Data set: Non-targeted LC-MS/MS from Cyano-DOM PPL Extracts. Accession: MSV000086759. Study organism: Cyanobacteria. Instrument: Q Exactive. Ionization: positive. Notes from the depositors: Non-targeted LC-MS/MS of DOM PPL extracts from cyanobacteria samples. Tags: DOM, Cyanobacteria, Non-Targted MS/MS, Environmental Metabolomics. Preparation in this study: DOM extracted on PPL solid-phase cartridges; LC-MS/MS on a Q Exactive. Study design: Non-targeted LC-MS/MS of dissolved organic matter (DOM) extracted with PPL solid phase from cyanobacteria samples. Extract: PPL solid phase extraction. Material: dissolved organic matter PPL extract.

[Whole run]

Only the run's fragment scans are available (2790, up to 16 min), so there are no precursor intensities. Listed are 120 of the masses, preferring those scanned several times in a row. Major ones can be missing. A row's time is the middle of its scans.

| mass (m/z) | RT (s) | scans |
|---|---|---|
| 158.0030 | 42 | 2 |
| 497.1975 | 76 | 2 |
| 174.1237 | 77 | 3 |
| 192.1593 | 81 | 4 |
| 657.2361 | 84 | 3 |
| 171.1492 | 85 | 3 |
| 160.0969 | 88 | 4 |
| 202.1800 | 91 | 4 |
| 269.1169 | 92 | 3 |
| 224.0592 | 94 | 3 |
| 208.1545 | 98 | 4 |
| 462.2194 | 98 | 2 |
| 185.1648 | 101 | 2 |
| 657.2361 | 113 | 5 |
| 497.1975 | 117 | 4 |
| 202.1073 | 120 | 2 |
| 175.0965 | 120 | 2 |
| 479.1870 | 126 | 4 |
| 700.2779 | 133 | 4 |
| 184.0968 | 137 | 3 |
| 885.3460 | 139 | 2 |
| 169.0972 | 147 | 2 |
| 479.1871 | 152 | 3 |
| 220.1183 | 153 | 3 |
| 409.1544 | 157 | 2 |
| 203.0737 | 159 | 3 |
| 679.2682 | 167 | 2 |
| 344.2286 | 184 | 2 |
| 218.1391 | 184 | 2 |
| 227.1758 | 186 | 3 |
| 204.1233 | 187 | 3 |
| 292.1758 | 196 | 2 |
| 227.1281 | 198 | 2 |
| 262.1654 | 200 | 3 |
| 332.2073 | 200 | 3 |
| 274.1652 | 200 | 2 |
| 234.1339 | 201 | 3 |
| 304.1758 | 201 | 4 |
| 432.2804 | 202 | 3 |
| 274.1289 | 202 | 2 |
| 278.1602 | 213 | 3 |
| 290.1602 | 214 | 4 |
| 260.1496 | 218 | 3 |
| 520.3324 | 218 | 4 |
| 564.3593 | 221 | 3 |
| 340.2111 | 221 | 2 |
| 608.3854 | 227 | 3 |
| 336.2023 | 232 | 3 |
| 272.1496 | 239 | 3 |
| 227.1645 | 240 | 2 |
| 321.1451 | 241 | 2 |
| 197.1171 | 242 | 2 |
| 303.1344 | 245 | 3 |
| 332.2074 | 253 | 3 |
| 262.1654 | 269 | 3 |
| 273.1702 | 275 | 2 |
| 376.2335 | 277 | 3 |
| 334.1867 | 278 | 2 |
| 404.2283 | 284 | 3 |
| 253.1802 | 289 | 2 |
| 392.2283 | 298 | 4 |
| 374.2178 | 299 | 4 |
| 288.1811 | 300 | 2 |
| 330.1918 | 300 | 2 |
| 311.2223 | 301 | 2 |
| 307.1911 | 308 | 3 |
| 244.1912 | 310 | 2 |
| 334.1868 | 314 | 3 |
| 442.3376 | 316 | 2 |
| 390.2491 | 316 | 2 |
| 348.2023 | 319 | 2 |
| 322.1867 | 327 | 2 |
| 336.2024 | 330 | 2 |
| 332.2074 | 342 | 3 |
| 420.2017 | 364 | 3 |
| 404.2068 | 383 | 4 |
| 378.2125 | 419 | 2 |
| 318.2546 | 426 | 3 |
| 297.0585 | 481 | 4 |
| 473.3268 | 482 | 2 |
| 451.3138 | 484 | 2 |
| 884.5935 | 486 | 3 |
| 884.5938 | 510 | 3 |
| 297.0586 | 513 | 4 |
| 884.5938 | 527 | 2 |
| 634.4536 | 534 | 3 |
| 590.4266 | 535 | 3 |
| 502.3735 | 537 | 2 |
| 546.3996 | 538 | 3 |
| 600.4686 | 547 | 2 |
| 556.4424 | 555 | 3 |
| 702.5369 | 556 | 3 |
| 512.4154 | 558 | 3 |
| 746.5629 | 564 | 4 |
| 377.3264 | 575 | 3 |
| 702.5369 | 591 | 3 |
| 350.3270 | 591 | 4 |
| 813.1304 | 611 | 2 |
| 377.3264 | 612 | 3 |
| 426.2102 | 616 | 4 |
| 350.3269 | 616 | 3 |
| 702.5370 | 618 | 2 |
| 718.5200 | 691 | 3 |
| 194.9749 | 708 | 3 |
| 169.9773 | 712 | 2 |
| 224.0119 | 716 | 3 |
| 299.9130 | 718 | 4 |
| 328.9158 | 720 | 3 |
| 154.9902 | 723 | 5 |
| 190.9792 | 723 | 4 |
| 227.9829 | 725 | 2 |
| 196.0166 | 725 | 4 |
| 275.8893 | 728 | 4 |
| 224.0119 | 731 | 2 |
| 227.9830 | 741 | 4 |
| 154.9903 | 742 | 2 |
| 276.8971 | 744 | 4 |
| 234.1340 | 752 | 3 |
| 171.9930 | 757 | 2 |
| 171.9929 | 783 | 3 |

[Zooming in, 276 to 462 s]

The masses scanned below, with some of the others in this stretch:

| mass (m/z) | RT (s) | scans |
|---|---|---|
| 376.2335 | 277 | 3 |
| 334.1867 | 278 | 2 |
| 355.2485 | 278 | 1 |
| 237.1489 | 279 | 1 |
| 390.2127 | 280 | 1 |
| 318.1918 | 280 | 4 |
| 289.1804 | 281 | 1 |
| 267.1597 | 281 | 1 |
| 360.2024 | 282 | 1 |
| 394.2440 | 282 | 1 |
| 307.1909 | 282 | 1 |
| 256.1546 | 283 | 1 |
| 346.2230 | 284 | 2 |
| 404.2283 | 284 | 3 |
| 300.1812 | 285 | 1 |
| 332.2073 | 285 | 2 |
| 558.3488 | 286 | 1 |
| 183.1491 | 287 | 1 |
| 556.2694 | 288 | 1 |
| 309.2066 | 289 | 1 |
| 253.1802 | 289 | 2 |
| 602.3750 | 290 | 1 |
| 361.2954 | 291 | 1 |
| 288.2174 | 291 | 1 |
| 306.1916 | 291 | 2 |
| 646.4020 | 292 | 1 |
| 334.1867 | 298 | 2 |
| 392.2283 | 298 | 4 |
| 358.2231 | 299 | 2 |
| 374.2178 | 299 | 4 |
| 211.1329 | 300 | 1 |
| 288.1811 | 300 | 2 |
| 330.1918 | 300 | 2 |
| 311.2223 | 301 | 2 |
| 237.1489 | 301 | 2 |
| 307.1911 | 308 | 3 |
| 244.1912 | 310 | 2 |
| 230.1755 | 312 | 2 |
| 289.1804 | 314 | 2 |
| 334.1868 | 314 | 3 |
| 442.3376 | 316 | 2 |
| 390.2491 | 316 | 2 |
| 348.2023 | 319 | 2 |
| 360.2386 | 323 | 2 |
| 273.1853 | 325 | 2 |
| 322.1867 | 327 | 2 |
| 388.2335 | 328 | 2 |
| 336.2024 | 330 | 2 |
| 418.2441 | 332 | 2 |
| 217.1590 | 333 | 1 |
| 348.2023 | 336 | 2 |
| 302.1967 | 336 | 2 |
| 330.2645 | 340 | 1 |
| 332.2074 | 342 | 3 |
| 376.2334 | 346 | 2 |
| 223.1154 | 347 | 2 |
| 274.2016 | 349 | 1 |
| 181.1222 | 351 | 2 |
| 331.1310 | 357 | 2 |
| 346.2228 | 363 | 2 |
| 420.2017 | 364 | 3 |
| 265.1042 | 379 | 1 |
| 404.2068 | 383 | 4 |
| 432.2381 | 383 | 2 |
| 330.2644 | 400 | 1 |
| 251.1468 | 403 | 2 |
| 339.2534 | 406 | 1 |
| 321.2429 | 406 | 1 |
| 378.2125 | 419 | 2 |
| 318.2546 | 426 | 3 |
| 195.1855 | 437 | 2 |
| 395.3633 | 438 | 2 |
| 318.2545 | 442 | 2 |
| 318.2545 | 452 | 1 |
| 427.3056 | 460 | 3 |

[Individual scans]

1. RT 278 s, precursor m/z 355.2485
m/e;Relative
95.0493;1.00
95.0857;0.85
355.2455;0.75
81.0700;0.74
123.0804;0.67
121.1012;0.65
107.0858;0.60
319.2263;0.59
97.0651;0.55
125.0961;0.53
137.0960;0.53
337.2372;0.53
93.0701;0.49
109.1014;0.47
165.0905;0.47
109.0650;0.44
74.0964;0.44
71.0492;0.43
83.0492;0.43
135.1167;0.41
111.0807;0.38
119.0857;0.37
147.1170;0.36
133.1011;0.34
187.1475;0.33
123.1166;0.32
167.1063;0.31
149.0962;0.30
Composition C20H35O5+; not identified further. Estimated probability 1.00.
Peak formulas, by exact mass: 71.0492 C4H7O+ | 81.0700 C6H9+ | 83.0492 C5H7O+ | 93.0701 C7H9+ | 95.0493 C6H7O+ | 95.0857 C7H11+ | 97.0651 C6H9O+ | 107.0858 C8H11+ | 109.0650 C7H9O+ | 109.1014 C8H13+ | 111.0807 C7H11O+ | 119.0857 C9H11+ | 121.1012 C9H13+ | 123.0804 C8H11O+ | 123.1166 C9H15+ | 125.0961 C8H13O+ | 133.1011 C10H13+ | 135.1167 C10H15+ | 137.0960 C9H13O+ | 147.1170 C11H15+ | 149.0962 C10H13O+ | 165.0905 C10H13O2+ (loss of C10H22O3) | 167.1063 C10H15O2+ (loss of C10H20O3) | 187.1475 C14H19+ | 319.2263 C20H31O3+ (loss of 2 H2O) | 337.2372 C20H33O4+ (loss of H2O) | 355.2455 C20H35O5+ (precursor)

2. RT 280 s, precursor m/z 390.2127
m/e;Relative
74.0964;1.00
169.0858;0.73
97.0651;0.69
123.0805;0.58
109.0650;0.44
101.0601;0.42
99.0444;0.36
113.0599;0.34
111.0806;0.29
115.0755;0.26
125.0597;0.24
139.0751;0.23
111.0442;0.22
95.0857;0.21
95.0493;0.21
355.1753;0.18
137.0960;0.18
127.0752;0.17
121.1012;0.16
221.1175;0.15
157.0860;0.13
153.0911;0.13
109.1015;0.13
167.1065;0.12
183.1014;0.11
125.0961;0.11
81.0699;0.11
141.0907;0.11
Composition C18H32NO8+; not identified further. Estimated probability 0.91.
Peak formulas, by exact mass: 81.0699 C6H9+ | 95.0493 C6H7O+ | 95.0857 C7H11+ | 97.0651 C6H9O+ | 99.0444 C5H7O2+ | 101.0601 C5H9O2+ | 109.0650 C7H9O+ | 109.1015 C8H13+ | 111.0442 C6H7O2+ | 111.0806 C7H11O+ | 113.0599 C6H9O2+ | 115.0755 C6H11O2+ | 121.1012 C9H13+ | 123.0805 C8H11O+ | 125.0597 C7H9O2+ | 125.0961 C8H13O+ | 127.0752 C7H11O2+ | 137.0960 C9H13O+ | 139.0751 C8H11O2+ | 141.0907 C8H13O2+ | 153.0911 C9H13O2+ | 157.0860 C8H13O3+ | 167.1065 C10H15O2+ | 169.0858 C9H13O3+ | 183.1014 C10H15O3+ | 355.1753 C18H27O7+ (loss of H2O + NH3)

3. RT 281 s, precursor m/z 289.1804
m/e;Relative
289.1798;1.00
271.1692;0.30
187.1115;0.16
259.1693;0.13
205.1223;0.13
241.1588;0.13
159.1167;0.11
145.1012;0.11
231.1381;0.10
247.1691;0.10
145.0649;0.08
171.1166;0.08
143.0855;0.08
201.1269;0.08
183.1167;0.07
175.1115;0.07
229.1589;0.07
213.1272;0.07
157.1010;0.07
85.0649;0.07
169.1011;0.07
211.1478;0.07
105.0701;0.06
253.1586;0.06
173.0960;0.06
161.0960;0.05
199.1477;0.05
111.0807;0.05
Composition C18H25O3+; not identified further. Estimated probability 1.00.
Peak formulas, by exact mass: 85.0649 C5H9O+ | 105.0701 C8H9+ (loss of C10H16O3) | 111.0807 C7H11O+ (loss of C11H14O2) | 143.0855 C11H11+ (loss of C7H14O3) | 145.0649 C10H9O+ (loss of C8H16O2) | 145.1012 C11H13+ (loss of C7H12O3) | 157.1010 C12H13+ (loss of C6H12O3) | 159.1167 C12H15+ (loss of C6H10O3) | 161.0960 C11H13O+ (loss of C7H12O2) | 169.1011 C13H13+ (loss of C5H12O3) | 171.1166 C13H15+ (loss of C5H10O3) | 173.0960 C12H13O+ (loss of C6H12O2) | 175.1115 C12H15O+ (loss of C6H10O2) | 183.1167 C14H15+ (loss of C4H10O3) | 187.1115 C13H15O+ (loss of C5H10O2) | 199.1477 C15H19+ (loss of C3H6O3) | 201.1269 C14H17O+ (loss of C4H8O2) | 205.1223 C13H17O2+ (loss of C5H8O) | 211.1478 C16H19+ (loss of C2H6O3) | 213.1272 C15H17O+ (loss of C3H8O2) | 229.1589 C16H21O+ (loss of C2H4O2) | 231.1381 C15H19O2+ (loss of C3H6O) | 241.1588 C17H21O+ (loss of CH4O2) | 247.1691 C16H23O2+ (loss of C2H2O) | 253.1586 C18H21O+ (loss of 2 H2O) | 259.1693 C17H23O2+ (loss of CH2O) | 271.1692 C18H23O2+ (loss of H2O) | 289.1798 C18H25O3+ (precursor)

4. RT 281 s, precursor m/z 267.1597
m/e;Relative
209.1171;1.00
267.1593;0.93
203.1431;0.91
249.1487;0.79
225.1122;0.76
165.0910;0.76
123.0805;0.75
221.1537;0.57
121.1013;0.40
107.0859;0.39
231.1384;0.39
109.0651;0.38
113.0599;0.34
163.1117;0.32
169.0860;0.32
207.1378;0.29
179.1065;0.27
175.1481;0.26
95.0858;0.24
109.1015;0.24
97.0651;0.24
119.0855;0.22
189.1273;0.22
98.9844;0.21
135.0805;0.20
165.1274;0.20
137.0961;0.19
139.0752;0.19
Composition C15H23O4+; not identified further. Estimated probability 1.00.
Peak formulas, by exact mass: 95.0858 C7H11+ (loss of C8H12O4) | 97.0651 C6H9O+ (loss of C9H14O3) | 107.0859 C8H11+ (loss of C7H12O4) | 109.0651 C7H9O+ (loss of C8H14O3) | 109.1015 C8H13+ (loss of C7H10O4) | 113.0599 C6H9O2+ (loss of C9H14O2) | 119.0855 C9H11+ (loss of C6H12O4) | 121.1013 C9H13+ (loss of C6H10O4) | 123.0805 C8H11O+ (loss of C7H12O3) | 135.0805 C9H11O+ (loss of C6H12O3) | 137.0961 C9H13O+ (loss of C6H10O3) | 139.0752 C8H11O2+ (loss of C7H12O2) | 163.1117 C11H15O+ (loss of C4H8O3) | 165.0910 C10H13O2+ (loss of C5H10O2) | 165.1274 C11H17O+ (loss of C4H6O3) | 169.0860 C9H13O3+ (loss of C6H10O) | 175.1481 C13H19+ (loss of C2H4O4) | 179.1065 C11H15O2+ (loss of C4H8O2) | 189.1273 C13H17O+ (loss of C2H6O3) | 203.1431 C14H19O+ (loss of CH2O2 + H2O) | 207.1378 C13H19O2+ (loss of C2H4O2) | 209.1171 C12H17O3+ (loss of C3H6O) | 221.1537 C14H21O2+ (loss of CH2O2) | 225.1122 C12H17O4+ (loss of C3H6) | 231.1384 C15H19O2+ (loss of 2 H2O) | 249.1487 C15H21O3+ (loss of H2O) | 267.1593 C15H23O4+ (precursor)

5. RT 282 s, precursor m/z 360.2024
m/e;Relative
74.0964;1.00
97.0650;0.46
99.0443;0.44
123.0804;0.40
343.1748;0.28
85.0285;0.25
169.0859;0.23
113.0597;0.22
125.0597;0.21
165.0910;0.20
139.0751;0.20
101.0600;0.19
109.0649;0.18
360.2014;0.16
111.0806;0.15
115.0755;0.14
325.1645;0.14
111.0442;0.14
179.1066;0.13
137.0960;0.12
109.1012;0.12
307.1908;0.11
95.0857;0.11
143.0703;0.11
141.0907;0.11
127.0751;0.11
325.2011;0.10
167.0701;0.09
Composition C17H30NO7+; not identified further. Estimated probability 0.97.
Peak formulas, by exact mass: 85.0285 C4H5O2+ | 95.0857 C7H11+ | 97.0650 C6H9O+ | 99.0443 C5H7O2+ | 101.0600 C5H9O2+ | 109.0649 C7H9O+ | 109.1012 C8H13+ | 111.0442 C6H7O2+ | 111.0806 C7H11O+ | 113.0597 C6H9O2+ | 115.0755 C6H11O2+ | 123.0804 C8H11O+ | 125.0597 C7H9O2+ | 127.0751 C7H11O2+ | 137.0960 C9H13O+ | 139.0751 C8H11O2+ | 141.0907 C8H13O2+ | 143.0703 C7H11O3+ | 165.0910 C10H13O2+ (loss of C7H17NO5) | 167.0701 C9H11O3+ (loss of C8H19NO4) | 169.0859 C9H13O3+ (loss of C8H17NO4) | 179.1066 C11H15O2+ (loss of C6H15NO5) | 325.1645 C17H25O6+ (loss of H2O + NH3) | 343.1748 C17H27O7+ (loss of NH3) | 360.2014 C17H30NO7+ (precursor)

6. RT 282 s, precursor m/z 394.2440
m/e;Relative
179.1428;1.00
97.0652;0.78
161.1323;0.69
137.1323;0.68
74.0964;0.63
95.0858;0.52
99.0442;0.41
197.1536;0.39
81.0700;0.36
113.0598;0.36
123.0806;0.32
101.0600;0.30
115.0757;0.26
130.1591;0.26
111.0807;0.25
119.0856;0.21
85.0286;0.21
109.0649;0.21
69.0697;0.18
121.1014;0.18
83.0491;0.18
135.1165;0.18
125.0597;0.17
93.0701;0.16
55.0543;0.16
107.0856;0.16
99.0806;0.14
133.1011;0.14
Ion formula probably C18H36NO8+. Estimated probability 0.57.
Peak formulas, by exact mass: 55.0543 C4H7+ | 69.0697 C5H9+ | 74.0964 C4H12N+ | 81.0700 C6H9+ | 83.0491 C5H7O+ | 85.0286 C4H5O2+ | 93.0701 C7H9+ | 95.0858 C7H11+ | 97.0652 C6H9O+ | 99.0442 C5H7O2+ | 99.0806 C6H11O+ | 101.0600 C5H9O2+ | 107.0856 C8H11+ | 109.0649 C7H9O+ | 111.0807 C7H11O+ | 113.0598 C6H9O2+ | 115.0757 C6H11O2+ | 119.0856 C9H11+ | 121.1014 C9H13+ | 123.0806 C8H11O+ | 125.0597 C7H9O2+ | 130.1591 C8H20N+ | 133.1011 C10H13+ | 135.1165 C10H15+ | 137.1323 C10H17+ | 161.1323 C12H17+ | 179.1428 C12H19O+ | 197.1536 C12H21O2+ (loss of C6H15NO6)

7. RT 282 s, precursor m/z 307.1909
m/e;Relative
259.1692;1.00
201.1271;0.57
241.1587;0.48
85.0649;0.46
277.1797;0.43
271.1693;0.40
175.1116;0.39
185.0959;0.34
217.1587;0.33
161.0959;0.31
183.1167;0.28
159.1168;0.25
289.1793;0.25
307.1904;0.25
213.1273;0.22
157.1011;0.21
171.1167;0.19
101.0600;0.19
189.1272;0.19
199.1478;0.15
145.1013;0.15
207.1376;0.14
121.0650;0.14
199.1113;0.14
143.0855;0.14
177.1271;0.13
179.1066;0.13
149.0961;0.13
Composition C18H27O4+; not identified further. Estimated probability 1.00.
Peak formulas, by exact mass: 85.0649 C5H9O+ | 101.0600 C5H9O2+ | 121.0650 C8H9O+ (loss of C10H18O3) | 143.0855 C11H11+ (loss of C7H16O4) | 145.1013 C11H13+ (loss of C7H14O4) | 149.0961 C10H13O+ (loss of C8H14O3) | 157.1011 C12H13+ (loss of C6H14O4) | 159.1168 C12H15+ (loss of C6H12O4) | 161.0959 C11H13O+ (loss of C7H14O3) | 171.1167 C13H15+ (loss of C5H12O4) | 175.1116 C12H15O+ (loss of C6H12O3) | 177.1271 C12H17O+ (loss of C6H10O3) | 179.1066 C11H15O2+ (loss of C7H12O2) | 189.1272 C13H17O+ (loss of C5H10O3) | 199.1478 C15H19+ (loss of C3H8O4) | 201.1271 C14H17O+ (loss of C4H10O3) | 207.1376 C13H19O2+ (loss of C5H8O2) | 213.1273 C15H17O+ | 217.1587 C15H21O+ (loss of C3H6O3) | 241.1587 C17H21O+ | 259.1692 C17H23O2+ (loss of CH4O2) | 271.1693 C18H23O2+ (loss of 2 H2O) | 277.1797 C17H25O3+ (loss of CH2O) | 289.1793 C18H25O3+ (loss of H2O) | 307.1904 C18H27O4+ (precursor)

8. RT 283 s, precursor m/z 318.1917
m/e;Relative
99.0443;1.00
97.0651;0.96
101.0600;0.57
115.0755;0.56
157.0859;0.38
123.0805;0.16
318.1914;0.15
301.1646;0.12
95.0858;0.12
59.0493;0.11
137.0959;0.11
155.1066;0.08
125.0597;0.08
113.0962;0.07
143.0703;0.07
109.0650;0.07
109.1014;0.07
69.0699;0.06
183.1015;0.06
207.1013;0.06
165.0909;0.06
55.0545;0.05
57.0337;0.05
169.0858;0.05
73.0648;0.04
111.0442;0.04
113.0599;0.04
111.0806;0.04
Composition C15H28NO6+; not identified further. Estimated probability 0.98.
Peak formulas, by exact mass: 55.0545 C4H7+ | 57.0337 C3H5O+ | 59.0493 C3H7O+ | 69.0699 C5H9+ | 73.0648 C4H9O+ | 95.0858 C7H11+ | 97.0651 C6H9O+ | 99.0443 C5H7O2+ | 101.0600 C5H9O2+ | 109.0650 C7H9O+ | 109.1014 C8H13+ | 111.0442 C6H7O2+ | 111.0806 C7H11O+ | 113.0599 C6H9O2+ | 113.0962 C7H13O+ | 115.0755 C6H11O2+ | 123.0805 C8H11O+ (loss of C7H17NO5) | 125.0597 C7H9O2+ (loss of C8H19NO4) | 137.0959 C9H13O+ (loss of C6H15NO5) | 143.0703 C7H11O3+ (loss of C8H17NO3) | 155.1066 C9H15O2+ (loss of C6H13NO4) | 157.0859 C8H13O3+ (loss of C7H15NO3) | 165.0909 C10H13O2+ | 169.0858 C9H13O3+ (loss of C6H15NO3) | 183.1015 C10H15O3+ (loss of C5H13NO3) | 207.1013 C12H15O3+ | 301.1646 C15H25O6+ (loss of NH3) | 318.1914 C15H28NO6+ (precursor)

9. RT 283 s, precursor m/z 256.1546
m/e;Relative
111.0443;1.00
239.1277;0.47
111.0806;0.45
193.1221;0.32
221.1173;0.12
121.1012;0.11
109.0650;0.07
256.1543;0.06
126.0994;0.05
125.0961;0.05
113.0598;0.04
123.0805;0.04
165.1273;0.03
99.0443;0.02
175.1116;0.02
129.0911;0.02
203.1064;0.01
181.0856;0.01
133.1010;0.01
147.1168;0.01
C13H22NO4+; most likely C13H18O4 as [M+NH4]+. No structure assigned. Estimated probability 0.98.
Peak formulas, by exact mass: 109.0650 C7H9O+ (loss of C6H13NO3) | 111.0443 C6H7O2+ (loss of C7H15NO2) | 111.0806 C7H11O+ (loss of C6H11NO3) | 121.1012 C9H13+ (loss of C4H9NO4) | 125.0961 C8H13O+ (loss of C5H9NO3) | 193.1221 C12H17O2+ (loss of CH5NO2) | 221.1173 C13H17O3+ (loss of H2O + NH3) | 239.1277 C13H19O4+ (loss of NH3) | 256.1543 C13H22NO4+ (precursor)

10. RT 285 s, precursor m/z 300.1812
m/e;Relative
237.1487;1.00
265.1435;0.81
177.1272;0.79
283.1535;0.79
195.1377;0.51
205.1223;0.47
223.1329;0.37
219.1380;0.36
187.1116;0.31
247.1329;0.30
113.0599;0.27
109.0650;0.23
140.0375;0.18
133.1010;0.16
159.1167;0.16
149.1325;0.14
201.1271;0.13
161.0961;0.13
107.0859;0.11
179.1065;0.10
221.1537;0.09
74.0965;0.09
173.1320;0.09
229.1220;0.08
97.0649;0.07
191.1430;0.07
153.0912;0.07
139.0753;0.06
Composition C15H26NO5+; not identified further. Estimated probability 1.00.
Peak formulas, by exact mass: 97.0649 C6H9O+ | 107.0859 C8H11+ (loss of C7H15NO5) | 109.0650 C7H9O+ (loss of C8H17NO4) | 113.0599 C6H9O2+ (loss of C9H17NO3) | 133.1010 C10H13+ (loss of C5H13NO5) | 139.0753 C8H11O2+ (loss of C7H15NO3) | 149.1325 C11H17+ (loss of C4H9NO5) | 153.0912 C9H13O2+ (loss of C6H13NO3) | 159.1167 C12H15+ | 161.0961 C11H13O+ | 173.1320 C13H17+ | 177.1272 C12H17O+ (loss of C3H9NO4) | 179.1065 C11H15O2+ (loss of C4H11NO3) | 187.1116 C13H15O+ | 191.1430 C13H19O+ (loss of C2H7NO4) | 195.1377 C12H19O2+ (loss of C3H7NO3) | 201.1271 C14H17O+ | 205.1223 C13H17O2+ | 219.1380 C14H19O2+ | 221.1537 C14H21O2+ (loss of CH5NO3) | 223.1329 C13H19O3+ (loss of C2H7NO2) | 229.1220 C15H17O2+ | 237.1487 C14H21O3+ (loss of CH5NO2) | 247.1329 C15H19O3+ (loss of 2 H2O + NH3) | 265.1435 C15H21O4+ (loss of H2O + NH3) | 283.1535 C15H23O5+ (loss of NH3)

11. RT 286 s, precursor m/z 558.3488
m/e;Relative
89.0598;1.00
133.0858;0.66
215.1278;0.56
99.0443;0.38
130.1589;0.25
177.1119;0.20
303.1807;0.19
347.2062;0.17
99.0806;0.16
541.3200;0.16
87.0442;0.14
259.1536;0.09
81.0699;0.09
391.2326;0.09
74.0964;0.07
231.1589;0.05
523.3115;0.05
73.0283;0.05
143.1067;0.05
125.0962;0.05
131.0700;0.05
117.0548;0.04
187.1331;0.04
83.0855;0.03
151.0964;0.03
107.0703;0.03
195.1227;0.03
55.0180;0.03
Composition C25H52NO12+; not identified further. Estimated probability 1.00.
Peak formulas, by exact mass: 73.0283 C3H5O2+ | 81.0699 C6H9+ | 87.0442 C4H7O2+ | 89.0598 C4H9O2+ | 99.0443 C5H7O2+ | 99.0806 C6H11O+ | 117.0548 C5H9O3+ | 125.0962 C8H13O+ | 131.0700 C6H11O3+ | 133.0858 C6H13O3+ | 143.1067 C8H15O2+ | 177.1119 C8H17O4+ | 215.1278 C11H19O4+ | 231.1589 C12H23O4+ | 259.1536 C13H23O5+ | 303.1807 C15H27O6+ | 523.3115 C25H47O11+ (loss of H2O + NH3) | 541.3200 C25H49O12+ (loss of NH3)

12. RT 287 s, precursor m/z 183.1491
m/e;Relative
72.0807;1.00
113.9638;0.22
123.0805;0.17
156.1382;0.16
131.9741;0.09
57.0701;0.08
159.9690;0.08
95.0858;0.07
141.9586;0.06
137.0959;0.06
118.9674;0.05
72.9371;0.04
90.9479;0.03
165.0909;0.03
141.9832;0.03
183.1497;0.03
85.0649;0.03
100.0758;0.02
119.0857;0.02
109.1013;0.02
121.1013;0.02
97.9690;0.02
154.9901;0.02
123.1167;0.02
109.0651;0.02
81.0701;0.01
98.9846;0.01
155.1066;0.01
C10H19N2O+; most likely C10H18N2O as [M+H]+. No structure assigned. Estimated probability 0.94.
Peak formulas, by exact mass: 57.0701 C4H9+ (loss of C6H10N2O) | 72.0807 C4H10N+ (loss of C6H9NO) | 95.0858 C7H11+ (loss of C3H8N2O) | 123.0805 C8H11O+ (loss of C2H8N2) | 137.0959 C9H13O+ (loss of CH6N2) | 156.1382 C9H18NO+ (loss of HCN) | 183.1497 C10H19N2O+ (precursor)

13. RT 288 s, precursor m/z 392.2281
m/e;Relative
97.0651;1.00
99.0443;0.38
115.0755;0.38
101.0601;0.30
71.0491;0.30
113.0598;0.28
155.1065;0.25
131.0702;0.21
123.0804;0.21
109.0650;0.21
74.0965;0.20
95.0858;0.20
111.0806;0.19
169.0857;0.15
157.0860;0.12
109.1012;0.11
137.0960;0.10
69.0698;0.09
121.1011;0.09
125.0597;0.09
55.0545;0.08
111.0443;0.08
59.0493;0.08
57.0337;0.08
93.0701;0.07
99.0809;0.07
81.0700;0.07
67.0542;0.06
Composition C18H34NO8+; not identified further. Estimated probability 0.98.
Peak formulas, by exact mass: 55.0545 C4H7+ | 57.0337 C3H5O+ | 59.0493 C3H7O+ | 67.0542 C5H7+ | 69.0698 C5H9+ | 71.0491 C4H7O+ | 81.0700 C6H9+ | 93.0701 C7H9+ | 95.0858 C7H11+ | 97.0651 C6H9O+ | 99.0443 C5H7O2+ | 99.0809 C6H11O+ | 101.0601 C5H9O2+ | 109.0650 C7H9O+ | 109.1012 C8H13+ | 111.0443 C6H7O2+ | 111.0806 C7H11O+ | 113.0598 C6H9O2+ | 115.0755 C6H11O2+ | 121.1011 C9H13+ | 123.0804 C8H11O+ | 125.0597 C7H9O2+ | 131.0702 C6H11O3+ | 137.0960 C9H13O+ | 155.1065 C9H15O2+ | 157.0860 C8H13O3+ | 169.0857 C9H13O3+

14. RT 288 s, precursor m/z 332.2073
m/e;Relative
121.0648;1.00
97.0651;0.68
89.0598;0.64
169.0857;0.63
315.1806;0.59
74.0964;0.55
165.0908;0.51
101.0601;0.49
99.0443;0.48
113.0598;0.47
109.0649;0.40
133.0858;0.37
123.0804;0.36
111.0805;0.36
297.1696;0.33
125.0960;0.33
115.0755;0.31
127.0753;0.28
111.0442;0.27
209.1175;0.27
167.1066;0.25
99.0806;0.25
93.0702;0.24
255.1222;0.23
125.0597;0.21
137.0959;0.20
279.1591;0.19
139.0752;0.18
Composition C16H30NO6+; not identified further. Estimated probability 0.99.
Peak formulas, by exact mass: 89.0598 C4H9O2+ | 93.0702 C7H9+ | 97.0651 C6H9O+ | 99.0443 C5H7O2+ | 99.0806 C6H11O+ | 101.0601 C5H9O2+ | 109.0649 C7H9O+ | 111.0442 C6H7O2+ | 111.0805 C7H11O+ | 113.0598 C6H9O2+ | 115.0755 C6H11O2+ | 121.0648 C8H9O+ | 123.0804 C8H11O+ | 125.0597 C7H9O2+ | 125.0960 C8H13O+ | 127.0753 C7H11O2+ | 133.0858 C6H13O3+ (loss of C10H17NO3) | 137.0959 C9H13O+ (loss of C7H17NO5) | 139.0752 C8H11O2+ (loss of C8H19NO4) | 165.0908 C10H13O2+ | 167.1066 C10H15O2+ (loss of C6H15NO4) | 169.0857 C9H13O3+ (loss of C7H17NO3) | 255.1222 C13H19O5+ | 279.1591 C16H23O4+ (loss of 2 H2O + NH3) | 297.1696 C16H25O5+ (loss of H2O + NH3) | 315.1806 C16H27O6+ (loss of NH3)

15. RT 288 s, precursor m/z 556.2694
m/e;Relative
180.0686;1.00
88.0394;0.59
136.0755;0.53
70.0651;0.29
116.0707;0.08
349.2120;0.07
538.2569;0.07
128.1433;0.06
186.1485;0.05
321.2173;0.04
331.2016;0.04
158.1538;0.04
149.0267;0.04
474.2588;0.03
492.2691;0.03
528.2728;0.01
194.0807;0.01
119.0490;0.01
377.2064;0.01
C26H42N3O8S+; most likely C26H41N3O8S as [M+H]+. No structure assigned. Estimated probability 0.99. Likely class: Peptidomimetics.
Peak formulas, by exact mass: 70.0651 C4H8N+ | 88.0394 C3H6NO2+ | 116.0707 C5H10NO2+ | 128.1433 C8H18N+ | 136.0755 C8H10NO+ | 180.0686 C6H14NO3S+ | 186.1485 C10H20NO2+ | 321.2173 C18H29N2O3+ | 331.2016 C19H27N2O3+ | 349.2120 C19H29N2O4+ | 538.2569 C26H40N3O7S+ (loss of H2O)
Ranked candidates for C26H41N3O8S [M+H]+: 14% CCCCCCCC(NC=O)C(O)C(=O)NC(Cc1ccc(O)cc1)C(=O)N(C)C(CC[S+](C)[O-])C(=O)O (in silico) | 86% none of these

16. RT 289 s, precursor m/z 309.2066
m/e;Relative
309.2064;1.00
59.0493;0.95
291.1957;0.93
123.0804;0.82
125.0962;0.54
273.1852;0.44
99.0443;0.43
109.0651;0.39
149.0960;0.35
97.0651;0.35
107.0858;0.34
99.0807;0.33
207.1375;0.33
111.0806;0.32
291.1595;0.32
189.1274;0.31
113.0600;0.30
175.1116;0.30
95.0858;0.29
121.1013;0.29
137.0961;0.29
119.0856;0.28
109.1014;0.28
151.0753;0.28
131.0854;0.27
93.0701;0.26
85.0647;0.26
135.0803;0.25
Composition C18H29O4+; not identified further. Estimated probability 0.99.
Peak formulas, by exact mass: 59.0493 C3H7O+ | 85.0647 C5H9O+ | 93.0701 C7H9+ | 95.0858 C7H11+ | 97.0651 C6H9O+ | 99.0443 C5H7O2+ | 99.0807 C6H11O+ | 107.0858 C8H11+ | 109.0651 C7H9O+ | 109.1014 C8H13+ | 111.0806 C7H11O+ (loss of C11H18O3) | 113.0600 C6H9O2+ (loss of C12H20O2) | 119.0856 C9H11+ (loss of C9H18O4) | 121.1013 C9H13+ (loss of C9H16O4) | 123.0804 C8H11O+ (loss of C10H18O3) | 125.0962 C8H13O+ (loss of C10H16O3) | 131.0854 C10H11+ (loss of C8H18O4) | 135.0803 C9H11O+ (loss of C9H18O3) | 137.0961 C9H13O+ (loss of C9H16O3) | 149.0960 C10H13O+ (loss of C8H16O3) | 151.0753 C9H11O2+ (loss of C9H18O2) | 175.1116 C12H15O+ (loss of C6H14O3) | 189.1274 C13H17O+ (loss of C5H12O3) | 207.1375 C13H19O2+ (loss of C5H10O2) | 273.1852 C18H25O2+ (loss of 2 H2O) | 291.1957 C18H27O3+ (loss of H2O) | 309.2064 C18H29O4+ (precursor)

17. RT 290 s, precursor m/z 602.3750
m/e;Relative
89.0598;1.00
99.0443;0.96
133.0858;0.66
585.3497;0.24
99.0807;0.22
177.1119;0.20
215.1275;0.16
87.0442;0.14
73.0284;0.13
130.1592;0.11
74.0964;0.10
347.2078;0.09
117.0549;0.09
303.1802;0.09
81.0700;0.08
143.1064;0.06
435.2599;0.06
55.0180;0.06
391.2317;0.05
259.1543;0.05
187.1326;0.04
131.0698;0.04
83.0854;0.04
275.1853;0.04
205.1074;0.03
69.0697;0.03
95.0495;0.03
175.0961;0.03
C27H56NO13+; most likely C27H52O13 as [M+NH4]+. No structure assigned. Estimated probability 0.97.
Peak formulas, by exact mass: 55.0180 C3H3O+ | 73.0284 C3H5O2+ | 81.0700 C6H9+ | 87.0442 C4H7O2+ | 89.0598 C4H9O2+ | 99.0443 C5H7O2+ | 99.0807 C6H11O+ | 117.0549 C5H9O3+ | 133.0858 C6H13O3+ | 143.1064 C8H15O2+ | 177.1119 C8H17O4+ | 187.1326 C10H19O3+ | 215.1275 C11H19O4+ | 259.1543 C13H23O5+ | 303.1802 C15H27O6+ | 585.3497 C27H53O13+ (loss of NH3)

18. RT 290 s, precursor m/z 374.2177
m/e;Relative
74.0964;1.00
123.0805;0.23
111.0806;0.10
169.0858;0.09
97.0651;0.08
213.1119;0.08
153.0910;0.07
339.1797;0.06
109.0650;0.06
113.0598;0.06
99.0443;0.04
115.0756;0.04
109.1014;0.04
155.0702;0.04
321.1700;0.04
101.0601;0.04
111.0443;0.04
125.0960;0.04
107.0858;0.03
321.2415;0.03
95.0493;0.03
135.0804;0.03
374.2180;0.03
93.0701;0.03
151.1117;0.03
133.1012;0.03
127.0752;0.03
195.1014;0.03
Composition C18H32NO7+; not identified further. Estimated probability 0.93.
Peak formulas, by exact mass: 97.0651 C6H9O+ | 99.0443 C5H7O2+ | 109.0650 C7H9O+ | 109.1014 C8H13+ | 111.0806 C7H11O+ | 113.0598 C6H9O2+ | 115.0756 C6H11O2+ | 123.0805 C8H11O+ | 153.0910 C9H13O2+ | 155.0702 C8H11O3+ | 169.0858 C9H13O3+ | 213.1119 C11H17O4+ (loss of C7H15NO3) | 339.1797 C18H27O6+ (loss of H2O + NH3) | 374.2180 C18H32NO7+ (precursor)

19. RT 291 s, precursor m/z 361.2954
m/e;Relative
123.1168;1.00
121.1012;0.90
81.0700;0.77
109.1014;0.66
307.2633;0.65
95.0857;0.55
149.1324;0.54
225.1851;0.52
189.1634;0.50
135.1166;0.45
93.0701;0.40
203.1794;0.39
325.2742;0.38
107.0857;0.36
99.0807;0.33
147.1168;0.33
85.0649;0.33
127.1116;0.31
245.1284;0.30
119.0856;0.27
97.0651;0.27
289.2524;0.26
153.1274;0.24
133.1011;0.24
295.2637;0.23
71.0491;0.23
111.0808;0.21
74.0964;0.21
C20H41O5+; most likely C20H40O5 as [M+H]+. No structure assigned. Estimated probability 0.95.
Peak formulas, by exact mass: 71.0491 C4H7O+ | 81.0700 C6H9+ | 85.0649 C5H9O+ | 93.0701 C7H9+ | 95.0857 C7H11+ | 97.0651 C6H9O+ | 99.0807 C6H11O+ | 107.0857 C8H11+ | 109.1014 C8H13+ | 111.0808 C7H11O+ | 119.0856 C9H11+ | 121.1012 C9H13+ | 123.1168 C9H15+ | 127.1116 C8H15O+ | 133.1011 C10H13+ | 135.1166 C10H15+ | 147.1168 C11H15+ | 149.1324 C11H17+ | 153.1274 C10H17O+ | 189.1634 C14H21+ | 289.2524 C20H33O+ | 295.2637 C19H35O2+ | 307.2633 C20H35O2+ (loss of 3 H2O) | 325.2742 C20H37O3+ (loss of 2 H2O)

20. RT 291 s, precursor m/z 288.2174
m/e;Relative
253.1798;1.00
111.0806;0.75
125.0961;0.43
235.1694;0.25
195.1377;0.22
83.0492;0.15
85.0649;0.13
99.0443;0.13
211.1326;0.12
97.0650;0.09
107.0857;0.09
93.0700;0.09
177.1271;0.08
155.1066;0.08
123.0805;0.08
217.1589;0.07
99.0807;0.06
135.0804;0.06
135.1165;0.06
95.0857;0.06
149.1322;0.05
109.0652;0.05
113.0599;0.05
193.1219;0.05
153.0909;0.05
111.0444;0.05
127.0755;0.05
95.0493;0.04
C15H30NO4+; most likely C15H26O4 as [M+NH4]+. No structure assigned. Estimated probability 0.99.
Peak formulas, by exact mass: 83.0492 C5H7O+ | 85.0649 C5H9O+ | 93.0700 C7H9+ | 95.0493 C6H7O+ | 95.0857 C7H11+ (loss of C8H19NO4) | 97.0650 C6H9O+ (loss of C9H21NO3) | 99.0443 C5H7O2+ (loss of C10H23NO2) | 99.0807 C6H11O+ (loss of C9H19NO3) | 107.0857 C8H11+ | 109.0652 C7H9O+ | 111.0444 C6H7O2+ | 111.0806 C7H11O+ (loss of C8H19NO3) | 113.0599 C6H9O2+ (loss of C9H21NO2) | 123.0805 C8H11O+ | 125.0961 C8H13O+ (loss of C7H17NO3) | 127.0755 C7H11O2+ (loss of C8H19NO2) | 135.0804 C9H11O+ | 135.1165 C10H15+ | 149.1322 C11H17+ | 153.0909 C9H13O2+ | 155.1066 C9H15O2+ (loss of C6H15NO2) | 177.1271 C12H17O+ | 193.1219 C12H17O2+ | 195.1377 C12H19O2+ | 211.1326 C12H19O3+ | 217.1589 C15H21O+ | 235.1694 C15H23O2+ (loss of 2 H2O + NH3) | 253.1798 C15H25O3+ (loss of H2O + NH3)

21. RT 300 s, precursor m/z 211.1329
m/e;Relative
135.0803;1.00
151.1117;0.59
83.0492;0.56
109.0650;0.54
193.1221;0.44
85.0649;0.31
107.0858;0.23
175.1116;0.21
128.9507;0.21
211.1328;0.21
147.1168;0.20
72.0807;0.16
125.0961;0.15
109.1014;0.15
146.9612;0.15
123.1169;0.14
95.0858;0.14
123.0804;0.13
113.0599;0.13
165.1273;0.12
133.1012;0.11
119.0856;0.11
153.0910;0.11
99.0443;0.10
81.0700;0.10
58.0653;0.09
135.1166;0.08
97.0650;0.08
C12H19O3+; most likely C12H18O3 as [M+H]+. No structure assigned. Estimated probability 0.78.
Peak formulas, by exact mass: 81.0700 C6H9+ (loss of C6H10O3) | 83.0492 C5H7O+ (loss of C7H12O2) | 85.0649 C5H9O+ (loss of C7H10O2) | 95.0858 C7H11+ (loss of C5H8O3) | 97.0650 C6H9O+ (loss of C6H10O2) | 99.0443 C5H7O2+ (loss of C7H12O) | 107.0858 C8H11+ (loss of C4H8O3) | 109.0650 C7H9O+ (loss of C5H10O2) | 109.1014 C8H13+ (loss of C4H6O3) | 113.0599 C6H9O2+ (loss of C6H10O) | 119.0856 C9H11+ (loss of C3H8O3) | 123.0804 C8H11O+ (loss of C4H8O2) | 123.1169 C9H15+ (loss of C3H4O3) | 125.0961 C8H13O+ (loss of C4H6O2) | 133.1012 C10H13+ (loss of C2H6O3) | 135.0803 C9H11O+ (loss of C3H8O2) | 135.1166 C10H15+ (loss of C2H4O3) | 147.1168 C11H15+ (loss of CH2O2 + H2O) | 151.1117 C10H15O+ (loss of C2H4O2) | 153.0910 C9H13O2+ (loss of C3H6O) | 165.1273 C11H17O+ (loss of CH2O2) | 175.1116 C12H15O+ (loss of 2 H2O) | 193.1221 C12H17O2+ (loss of H2O) | 211.1328 C12H19O3+ (precursor)

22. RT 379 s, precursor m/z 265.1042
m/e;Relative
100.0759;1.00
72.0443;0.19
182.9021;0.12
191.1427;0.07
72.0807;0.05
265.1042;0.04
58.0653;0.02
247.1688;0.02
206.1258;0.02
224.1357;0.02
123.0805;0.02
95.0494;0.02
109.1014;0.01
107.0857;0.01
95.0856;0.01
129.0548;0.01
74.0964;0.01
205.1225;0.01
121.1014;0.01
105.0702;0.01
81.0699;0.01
Small ions: 100.0759 C5H10NO+, 72.0443 C3H6NO+. Candidate ion formulas, none certain: C10H21N2O2S2+ 0.12.

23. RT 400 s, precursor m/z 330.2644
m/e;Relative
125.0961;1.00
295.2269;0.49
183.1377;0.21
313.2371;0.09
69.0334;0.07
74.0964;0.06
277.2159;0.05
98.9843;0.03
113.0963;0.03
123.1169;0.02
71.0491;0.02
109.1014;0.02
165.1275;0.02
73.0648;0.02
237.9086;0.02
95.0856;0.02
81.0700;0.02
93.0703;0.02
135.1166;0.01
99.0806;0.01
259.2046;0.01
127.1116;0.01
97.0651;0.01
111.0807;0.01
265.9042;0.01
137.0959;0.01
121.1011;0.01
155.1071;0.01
Composition C18H36NO4+; not identified further. Estimated probability 1.00.
Peak formulas, by exact mass: 69.0334 C4H5O+ | 125.0961 C8H13O+ | 183.1377 C11H19O2+ (loss of C7H17NO2) | 277.2159 C18H29O2+ (loss of 2 H2O + NH3) | 295.2269 C18H31O3+ (loss of H2O + NH3) | 313.2371 C18H33O4+ (loss of NH3)

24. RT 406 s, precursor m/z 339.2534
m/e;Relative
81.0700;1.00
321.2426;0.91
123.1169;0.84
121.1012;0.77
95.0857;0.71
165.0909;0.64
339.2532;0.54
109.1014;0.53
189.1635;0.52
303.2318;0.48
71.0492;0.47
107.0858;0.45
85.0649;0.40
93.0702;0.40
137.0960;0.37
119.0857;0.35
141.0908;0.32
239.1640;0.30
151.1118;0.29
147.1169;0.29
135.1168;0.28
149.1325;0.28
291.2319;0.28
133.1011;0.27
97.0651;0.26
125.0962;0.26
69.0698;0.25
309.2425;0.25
Composition C20H35O4+; not identified further. Estimated probability 1.00.
Peak formulas, by exact mass: 69.0698 C5H9+ | 71.0492 C4H7O+ | 81.0700 C6H9+ | 85.0649 C5H9O+ | 93.0702 C7H9+ | 95.0857 C7H11+ | 97.0651 C6H9O+ | 107.0858 C8H11+ | 109.1014 C8H13+ | 119.0857 C9H11+ | 121.1012 C9H13+ | 123.1169 C9H15+ | 125.0962 C8H13O+ | 133.1011 C10H13+ | 135.1168 C10H15+ | 137.0960 C9H13O+ | 141.0908 C8H13O2+ (loss of C12H22O2) | 147.1169 C11H15+ (loss of C9H20O4) | 149.1325 C11H17+ (loss of C9H18O4) | 151.1118 C10H15O+ (loss of C10H20O3) | 165.0909 C10H13O2+ (loss of C10H22O2) | 189.1635 C14H21+ (loss of C6H14O4) | 239.1640 C14H23O3+ (loss of C6H12O) | 291.2319 C19H31O2+ (loss of CH4O2) | 303.2318 C20H31O2+ (loss of 2 H2O) | 309.2425 C19H33O3+ (loss of CH2O) | 321.2426 C20H33O3+ (loss of H2O) | 339.2532 C20H35O4+ (precursor)

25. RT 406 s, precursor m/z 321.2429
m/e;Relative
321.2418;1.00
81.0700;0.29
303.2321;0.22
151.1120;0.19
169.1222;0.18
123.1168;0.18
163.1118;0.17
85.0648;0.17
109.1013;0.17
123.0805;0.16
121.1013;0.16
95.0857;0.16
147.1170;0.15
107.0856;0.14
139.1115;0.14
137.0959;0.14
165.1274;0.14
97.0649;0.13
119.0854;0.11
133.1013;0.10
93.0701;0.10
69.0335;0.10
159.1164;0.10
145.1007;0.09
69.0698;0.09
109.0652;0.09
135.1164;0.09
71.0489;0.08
Composition C20H33O3+; not identified further. Estimated probability 1.00.
Peak formulas, by exact mass: 69.0335 C4H5O+ | 69.0698 C5H9+ | 71.0489 C4H7O+ | 81.0700 C6H9+ | 85.0648 C5H9O+ | 93.0701 C7H9+ | 95.0857 C7H11+ | 97.0649 C6H9O+ | 107.0856 C8H11+ | 109.0652 C7H9O+ | 109.1013 C8H13+ | 119.0854 C9H11+ | 121.1013 C9H13+ | 123.0805 C8H11O+ (loss of C12H22O2) | 123.1168 C9H15+ (loss of C11H18O3) | 133.1013 C10H13+ (loss of C10H20O3) | 135.1164 C10H15+ (loss of C10H18O3) | 137.0959 C9H13O+ (loss of C11H20O2) | 139.1115 C9H15O+ (loss of C11H18O2) | 145.1007 C11H13+ (loss of C9H20O3) | 147.1170 C11H15+ (loss of C9H18O3) | 151.1120 C10H15O+ (loss of C10H18O2) | 159.1164 C12H15+ (loss of C8H18O3) | 163.1118 C11H15O+ (loss of C9H18O2) | 165.1274 C11H17O+ (loss of C9H16O2) | 169.1222 C10H17O2+ (loss of C10H16O) | 303.2321 C20H31O2+ (loss of H2O) | 321.2418 C20H33O3+ (precursor)

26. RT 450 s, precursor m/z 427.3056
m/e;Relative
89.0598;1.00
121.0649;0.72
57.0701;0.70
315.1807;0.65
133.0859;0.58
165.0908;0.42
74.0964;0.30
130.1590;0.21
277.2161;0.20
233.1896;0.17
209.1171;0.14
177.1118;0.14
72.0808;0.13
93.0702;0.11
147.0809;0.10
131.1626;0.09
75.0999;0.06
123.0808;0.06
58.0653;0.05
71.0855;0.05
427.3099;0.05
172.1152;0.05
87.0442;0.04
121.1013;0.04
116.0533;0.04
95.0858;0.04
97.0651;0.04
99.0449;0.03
Likely CC(C)(C)CC(C)(C)c1ccc(OCCOCCOCCOCCOCCO)cc1 (C24H42O6, [M+H]+). Estimated probability 0.71.
Peak formulas, by exact mass: 57.0701 C4H9+ (*C(C)(C)C) | 71.0855 C5H11+ (*CC(C)(C)C) | 87.0442 C4H7O2+ | 93.0702 C7H9+ | 121.0649 C8H9O+ | 121.1013 C9H13+ | 123.0808 C8H11O+ | 147.0809 C10H11O+ | 165.0908 C10H13O2+ | 209.1171 C12H17O3+ | 233.1896 C16H25O+ (*CCOc1ccc(C(C)(C)CC(C)(C)C)cc1) | 277.2161 C18H29O2+ (*CCOCCOc1ccc(C(C)(C)CC(C)(C)C)cc1) | 315.1807 C16H27O6+ (*c1ccc(OCCOCCOCCOCCOCCO)cc1) | 427.3099 C24H43O6+ (precursor)
Ranked candidates for C24H42O6 [M+H]+: 71% CC(C)(C)CC(C)(C)c1ccc(OCCOCCOCCOCCOCCO)cc1 | 29% none of these

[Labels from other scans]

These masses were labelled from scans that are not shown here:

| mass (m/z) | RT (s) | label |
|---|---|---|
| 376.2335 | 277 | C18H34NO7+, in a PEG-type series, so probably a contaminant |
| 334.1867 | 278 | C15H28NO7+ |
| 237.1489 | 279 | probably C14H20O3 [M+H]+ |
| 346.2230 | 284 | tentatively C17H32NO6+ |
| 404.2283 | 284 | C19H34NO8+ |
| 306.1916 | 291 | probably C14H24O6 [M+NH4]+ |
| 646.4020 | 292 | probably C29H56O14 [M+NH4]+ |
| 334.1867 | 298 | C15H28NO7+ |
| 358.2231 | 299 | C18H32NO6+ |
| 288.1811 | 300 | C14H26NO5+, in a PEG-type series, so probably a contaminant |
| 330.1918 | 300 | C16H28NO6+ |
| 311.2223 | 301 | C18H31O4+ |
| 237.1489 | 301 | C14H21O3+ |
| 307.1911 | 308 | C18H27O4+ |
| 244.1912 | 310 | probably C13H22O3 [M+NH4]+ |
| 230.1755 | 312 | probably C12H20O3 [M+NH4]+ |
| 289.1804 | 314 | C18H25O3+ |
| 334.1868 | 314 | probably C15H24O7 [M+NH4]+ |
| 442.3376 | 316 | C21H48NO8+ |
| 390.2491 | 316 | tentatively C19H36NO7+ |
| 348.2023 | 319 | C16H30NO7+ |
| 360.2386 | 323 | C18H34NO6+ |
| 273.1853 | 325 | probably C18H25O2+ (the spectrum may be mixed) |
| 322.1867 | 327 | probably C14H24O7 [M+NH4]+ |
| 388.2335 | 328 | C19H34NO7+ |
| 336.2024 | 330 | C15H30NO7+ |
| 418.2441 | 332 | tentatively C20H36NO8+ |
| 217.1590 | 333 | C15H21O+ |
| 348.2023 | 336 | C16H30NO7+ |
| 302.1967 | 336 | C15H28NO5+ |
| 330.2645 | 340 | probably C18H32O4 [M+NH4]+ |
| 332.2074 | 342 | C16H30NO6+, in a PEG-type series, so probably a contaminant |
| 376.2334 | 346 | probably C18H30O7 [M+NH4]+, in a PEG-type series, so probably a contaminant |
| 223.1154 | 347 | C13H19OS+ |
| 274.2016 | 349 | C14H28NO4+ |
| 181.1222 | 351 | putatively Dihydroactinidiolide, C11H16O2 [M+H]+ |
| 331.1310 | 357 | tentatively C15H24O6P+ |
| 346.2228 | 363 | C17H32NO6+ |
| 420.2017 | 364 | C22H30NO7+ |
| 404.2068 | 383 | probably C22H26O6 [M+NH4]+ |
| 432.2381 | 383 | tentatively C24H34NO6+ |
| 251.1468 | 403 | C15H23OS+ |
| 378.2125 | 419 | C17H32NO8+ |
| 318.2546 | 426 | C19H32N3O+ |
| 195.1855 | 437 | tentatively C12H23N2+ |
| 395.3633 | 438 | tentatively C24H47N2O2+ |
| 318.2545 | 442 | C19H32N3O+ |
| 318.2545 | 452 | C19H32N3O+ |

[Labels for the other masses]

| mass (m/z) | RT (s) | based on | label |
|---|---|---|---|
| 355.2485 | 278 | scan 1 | C20H35O5+ |
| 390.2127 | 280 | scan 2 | C18H32NO8+ |
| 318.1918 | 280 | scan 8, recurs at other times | C15H28NO6+ (perhaps background, or a peak's tail) |
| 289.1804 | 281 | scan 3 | C18H25O3+ |
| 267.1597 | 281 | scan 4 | C15H23O4+ |
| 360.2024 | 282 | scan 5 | C17H30NO7+ |
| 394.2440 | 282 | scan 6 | tentatively C18H36NO8+ |
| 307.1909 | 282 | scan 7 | C18H27O4+ |
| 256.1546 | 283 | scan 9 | probably C13H18O4 [M+NH4]+ |
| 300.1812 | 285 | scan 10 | C15H26NO5+ |
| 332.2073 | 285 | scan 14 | C16H30NO6+, in a PEG-type series, so probably a contaminant |
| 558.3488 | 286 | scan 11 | C25H52NO12+ |
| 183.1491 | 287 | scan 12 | probably C10H18N2O [M+H]+ |
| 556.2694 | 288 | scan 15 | probably C26H41N3O8S [M+H]+ |
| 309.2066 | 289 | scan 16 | C18H29O4+ |
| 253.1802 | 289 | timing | probably [M+H-H2O]+ of the molecule that gives 288.2174 (C15H26O4) |
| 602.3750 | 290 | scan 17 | probably C27H52O13 [M+NH4]+ |
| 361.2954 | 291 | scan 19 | probably C20H40O5 [M+H]+ |
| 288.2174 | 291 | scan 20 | probably C15H26O4 [M+NH4]+ |
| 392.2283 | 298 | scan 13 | C18H34NO8+ |
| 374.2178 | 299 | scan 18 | C18H32NO7+ |
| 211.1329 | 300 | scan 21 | probably C12H18O3 [M+H]+ |
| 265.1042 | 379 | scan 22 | not assigned |
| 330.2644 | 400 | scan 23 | C18H36NO4+ |
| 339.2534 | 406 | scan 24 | C20H35O4+ |
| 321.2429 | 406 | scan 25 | C20H33O3+ |
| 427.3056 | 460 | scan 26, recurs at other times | likely CC(C)(C)CC(C)(C)c1ccc(OCCOCCOCCOCCOCCO)cc1, C24H42O6 [M+H]+, usually a lab contaminant (perhaps background, or a peak's tail) |

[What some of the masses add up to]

- At 291 s, 2 masses probably come from one molecule, C15H26O4: 288.2174 [M+NH4]+ and 253.1802 [M+H-H2O]+.